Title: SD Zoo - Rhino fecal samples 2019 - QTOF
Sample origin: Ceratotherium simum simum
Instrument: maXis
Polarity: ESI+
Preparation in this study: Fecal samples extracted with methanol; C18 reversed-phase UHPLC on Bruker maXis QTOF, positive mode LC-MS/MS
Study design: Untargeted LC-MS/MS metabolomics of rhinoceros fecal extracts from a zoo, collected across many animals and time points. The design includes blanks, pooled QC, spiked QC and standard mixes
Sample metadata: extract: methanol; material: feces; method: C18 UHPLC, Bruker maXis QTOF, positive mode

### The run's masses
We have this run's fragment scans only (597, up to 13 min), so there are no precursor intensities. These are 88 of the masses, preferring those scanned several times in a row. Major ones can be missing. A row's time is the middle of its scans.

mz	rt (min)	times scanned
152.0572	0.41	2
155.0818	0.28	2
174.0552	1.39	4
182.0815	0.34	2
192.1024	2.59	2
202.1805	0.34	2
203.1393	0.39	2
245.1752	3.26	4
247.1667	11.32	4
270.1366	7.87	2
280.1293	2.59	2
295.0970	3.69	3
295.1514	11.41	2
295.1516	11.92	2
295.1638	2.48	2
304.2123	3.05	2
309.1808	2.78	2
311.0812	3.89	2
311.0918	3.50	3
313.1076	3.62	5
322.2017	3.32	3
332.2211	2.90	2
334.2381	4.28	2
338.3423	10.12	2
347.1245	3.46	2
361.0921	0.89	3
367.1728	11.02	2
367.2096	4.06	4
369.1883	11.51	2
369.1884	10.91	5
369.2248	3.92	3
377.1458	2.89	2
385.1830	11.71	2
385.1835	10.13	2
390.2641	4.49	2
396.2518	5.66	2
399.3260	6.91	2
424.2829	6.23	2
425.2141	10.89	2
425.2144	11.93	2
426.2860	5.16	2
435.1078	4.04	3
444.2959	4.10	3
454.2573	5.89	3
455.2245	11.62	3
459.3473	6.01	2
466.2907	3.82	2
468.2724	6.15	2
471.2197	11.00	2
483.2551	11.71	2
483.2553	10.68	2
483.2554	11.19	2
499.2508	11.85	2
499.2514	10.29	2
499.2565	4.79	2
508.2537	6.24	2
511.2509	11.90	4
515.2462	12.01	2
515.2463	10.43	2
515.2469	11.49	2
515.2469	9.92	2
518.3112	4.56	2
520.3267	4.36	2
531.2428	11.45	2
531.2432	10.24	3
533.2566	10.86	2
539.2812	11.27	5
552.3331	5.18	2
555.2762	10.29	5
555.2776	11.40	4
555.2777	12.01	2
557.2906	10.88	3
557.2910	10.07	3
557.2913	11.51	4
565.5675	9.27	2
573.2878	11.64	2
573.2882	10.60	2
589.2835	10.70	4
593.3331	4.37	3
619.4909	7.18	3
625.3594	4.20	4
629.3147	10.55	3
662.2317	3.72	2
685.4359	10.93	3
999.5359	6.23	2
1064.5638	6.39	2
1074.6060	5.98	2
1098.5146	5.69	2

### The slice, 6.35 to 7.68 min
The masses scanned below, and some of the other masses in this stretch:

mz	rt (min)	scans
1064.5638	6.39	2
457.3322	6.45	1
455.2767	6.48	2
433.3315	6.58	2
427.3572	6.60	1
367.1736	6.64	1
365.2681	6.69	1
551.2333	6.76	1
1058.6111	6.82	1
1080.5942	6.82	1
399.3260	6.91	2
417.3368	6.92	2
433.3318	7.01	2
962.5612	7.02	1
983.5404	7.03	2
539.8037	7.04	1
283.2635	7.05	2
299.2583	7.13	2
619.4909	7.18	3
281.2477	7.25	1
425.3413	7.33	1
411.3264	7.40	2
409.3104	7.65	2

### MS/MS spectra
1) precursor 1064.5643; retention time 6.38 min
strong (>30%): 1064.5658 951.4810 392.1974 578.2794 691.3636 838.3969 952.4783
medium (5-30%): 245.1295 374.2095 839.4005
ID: Ion formula C57H78N9O9S+; adduct and structure open. Likely class: Carboxylic acids and derivatives.
Annotated peaks:
952.4783 C50H66N9O8S+
1064.5658 C57H78N9O9S+ (precursor)

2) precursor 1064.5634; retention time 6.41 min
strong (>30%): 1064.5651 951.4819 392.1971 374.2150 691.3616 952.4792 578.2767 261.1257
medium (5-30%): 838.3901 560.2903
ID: [M+H]+ of C57H77N9O9S; a weak lead is Cyclolinopeptide D, CCC(C)C1NC(=O)C(Cc2c[nH]c3ccccc23)NC(=O)C(Cc2ccccc2)NC(=O)C(Cc2ccccc2)NC(=O)C2CCCN2C(=O)C(C(C)CC)NC(=O)C(C(C)CC)NC(=O)C(CC[S+](C)[O-])NC1=O or something close to it. Likely class: Carboxylic acids and derivatives.
Annotated peaks:
951.4819 C51H67N8O8S+
952.4792 C50H66N9O8S+
1064.5651 C57H78N9O9S+ (precursor)
Ranked candidates for C57H77N9O9S [M+H]+:
Cyclolinopeptide D, CCC(C)C1NC(=O)C(Cc2c[nH]c3ccccc23)NC(=O)C(Cc2ccccc2)NC(=O)C(Cc2ccccc2)NC(=O)C2CCCN2C(=O)C(C(C)CC)NC(=O)C(C(C)CC)NC(=O)C(CC[S+](C)[O-])NC1=O (0.19)
CCC(C)C1NC(=O)C(Cc2c[nH]c3ccccc23)NC(=O)C(Cc2ccccc2)NC(=O)C(Cc2ccccc2)NC(=O)C2CCCN2C(=O)C(CC(C)C)NC(=O)C(CC(C)C)NC(=O)C(CC[S+](C)[O-])NC1=O (0.15)
not listed (0.66)

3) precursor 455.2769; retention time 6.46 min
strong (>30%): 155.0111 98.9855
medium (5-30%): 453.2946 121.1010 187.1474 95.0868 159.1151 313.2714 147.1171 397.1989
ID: Best ion formula, uncertain: C21H44O8P+. Likely class: Glycerophospholipids. This scan alone may not settle the call.
Annotated peaks:
95.0868 C7H11+
98.9855 H4O4P+
121.1010 C9H13+
147.1171 C11H15+
155.0111 C3H8O5P+

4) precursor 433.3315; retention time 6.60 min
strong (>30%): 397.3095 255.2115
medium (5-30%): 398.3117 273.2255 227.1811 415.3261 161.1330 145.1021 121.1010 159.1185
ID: Ion formula C27H45O4+; adduct and structure open. This scan alone may not settle the call.

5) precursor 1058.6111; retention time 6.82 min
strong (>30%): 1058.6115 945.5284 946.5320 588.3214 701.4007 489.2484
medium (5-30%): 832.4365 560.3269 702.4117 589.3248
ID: C56H84N9O9S+; most likely C56H83N9O9S as [M+H]+. No structure assigned. Likely class: Carboxylic acids and derivatives.
Annotated peaks:
945.5284 C50H73N8O8S+
946.5320 C54H72N7O6S+
1058.6115 C56H84N9O9S+ (precursor)
Ranked candidates for C56H83N9O9S [M+H]+:
Cyclolinopeptide B, CCC(C)C1NC(=O)C(C(C)C)NC(=O)C(Cc2ccccc2)NC(=O)C(Cc2ccccc2)NC(=O)C2CCCN2C(=O)C2CCCN2C(=O)C(C(C)CC)NC(=O)C(CC(C)C)NC(=O)C(CCSC)NC1=O (0.47)
CCC(C)C1NC(=O)C(CCSC)NC(=O)C(C(C)CC)NC(=O)C(C(C)C)NC(=O)C(Cc2ccccc2)NC(=O)C(Cc2ccccc2)NC(=O)C2CCCN2C(=O)C2CCCN2C(=O)C(C(C)CC)NC1=O (0.13)
not listed (0.40)

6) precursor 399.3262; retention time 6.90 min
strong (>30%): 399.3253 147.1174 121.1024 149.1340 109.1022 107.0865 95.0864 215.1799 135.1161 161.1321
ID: By mass alone: 147.1174 C11H15+, 121.1024 C9H13+, 109.1022 C8H13+, 107.0865 C8H11+, 95.0864 C7H11+.

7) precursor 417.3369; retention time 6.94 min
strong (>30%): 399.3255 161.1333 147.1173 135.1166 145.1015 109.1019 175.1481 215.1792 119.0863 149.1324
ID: Ion formula C27H45O3+; adduct and structure open. This scan alone may not settle the call.
Annotated peaks:
109.1019 C8H13+
119.0863 C9H11+
135.1166 C10H15+
145.1015 C11H13+
147.1173 C11H15+
149.1324 C11H17+
161.1333 C12H17+
175.1481 C13H19+

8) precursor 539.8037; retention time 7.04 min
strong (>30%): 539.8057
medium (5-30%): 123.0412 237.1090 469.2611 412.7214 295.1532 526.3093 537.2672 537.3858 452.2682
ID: No annotation.

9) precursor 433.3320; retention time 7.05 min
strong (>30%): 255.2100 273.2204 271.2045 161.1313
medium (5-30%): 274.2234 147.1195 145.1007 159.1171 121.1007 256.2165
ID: Ion formula C27H45O4+; adduct and structure open. This scan alone may not settle the call.

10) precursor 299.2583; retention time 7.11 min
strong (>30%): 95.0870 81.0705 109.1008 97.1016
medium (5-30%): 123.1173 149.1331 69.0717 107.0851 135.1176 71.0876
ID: C18H35O3+; most likely C18H34O3 as [M+H]+. No structure assigned. Likely class: Fatty Acyls. This scan alone may not settle the call.
Annotated peaks:
81.0705 C6H9+
95.0870 C7H11+
97.1016 C7H13+
107.0851 C8H11+
109.1008 C8H13+
123.1173 C9H15+
135.1176 C10H15+
149.1331 C11H17+
Ranked candidates for C18H34O3 [M+H]+:
9-Oxooctadecanoic acid, CCCCCCCCCC(=O)CCCCCCCC(=O)O (0.41)
10-Oxooctadecanoic acid, CCCCCCCCC(=O)CCCCCCCCC(=O)O (0.05)
FA 18:1+1O, CCCCCCCCC1OC1CCCCCCCC(=O)O (0.04)
not listed (0.50)

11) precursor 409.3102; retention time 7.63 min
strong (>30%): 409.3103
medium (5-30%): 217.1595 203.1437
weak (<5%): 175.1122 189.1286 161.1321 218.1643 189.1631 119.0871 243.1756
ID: C28H41O2+; most likely C28H40O2 as [M+H]+. No structure assigned.
Annotated peaks:
119.0871 C9H11+
175.1122 C12H15O+
189.1286 C13H17O+
203.1437 C14H19O+
217.1595 C15H21O+
243.1756 C17H23O+
409.3103 C28H41O2+ (precursor)
Ranked candidates for C28H40O2 [M+H]+:
CC1CC(=O)CC2(C)C1CCC1(C)C2CC=C2C3=C(CCC(C)(C)C3=O)CCC21C (0.07)
CC1(C)CC(=O)C2=C(C1)C1=CCC3C(C)(CCC4C(C)(C)C(=O)CCC43C)C1CC2 (0.07)
not listed (0.86)

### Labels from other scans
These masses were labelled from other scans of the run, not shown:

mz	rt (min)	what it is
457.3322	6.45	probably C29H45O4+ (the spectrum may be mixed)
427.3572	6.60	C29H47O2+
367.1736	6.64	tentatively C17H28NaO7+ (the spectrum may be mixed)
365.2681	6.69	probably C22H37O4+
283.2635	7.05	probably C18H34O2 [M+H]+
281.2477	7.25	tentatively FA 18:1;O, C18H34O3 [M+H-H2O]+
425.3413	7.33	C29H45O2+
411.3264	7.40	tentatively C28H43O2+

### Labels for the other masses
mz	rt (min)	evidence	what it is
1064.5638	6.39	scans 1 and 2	tentatively Cyclolinopeptide D or an isomer, C57H77N9O9S [M+H]+
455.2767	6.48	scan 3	tentatively C21H44O8P+
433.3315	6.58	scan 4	probably C27H45O4+
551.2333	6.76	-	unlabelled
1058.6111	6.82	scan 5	probably C56H83N9O9S [M+H]+
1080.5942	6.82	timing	probably [M+Na]+ of the molecule that gives 1058.6111 (C56H83N9O9S)
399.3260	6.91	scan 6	unlabelled
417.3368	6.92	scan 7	probably C27H45O3+
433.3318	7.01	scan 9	probably C27H45O4+
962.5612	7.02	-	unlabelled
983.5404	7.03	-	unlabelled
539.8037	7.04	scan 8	unlabelled
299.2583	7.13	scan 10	probably C18H34O3 [M+H]+
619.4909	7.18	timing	probably [2M+Na]+ of the molecule that gives 281.2477 (tentatively FA 18:1;O)
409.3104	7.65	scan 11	probably C28H40O2 [M+H]+

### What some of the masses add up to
- At 6.82 min, 2 masses probably come from one molecule, C56H83N9O9S: 1058.6111 [M+H]+ and 1080.5942 [M+Na]+.
- At 7.25 min, 2 masses probably come from one molecule, tentatively FA 18:1;O (C18H34O3): 281.2477 [M+H-H2O]+ and 619.4909 [2M+Na]+.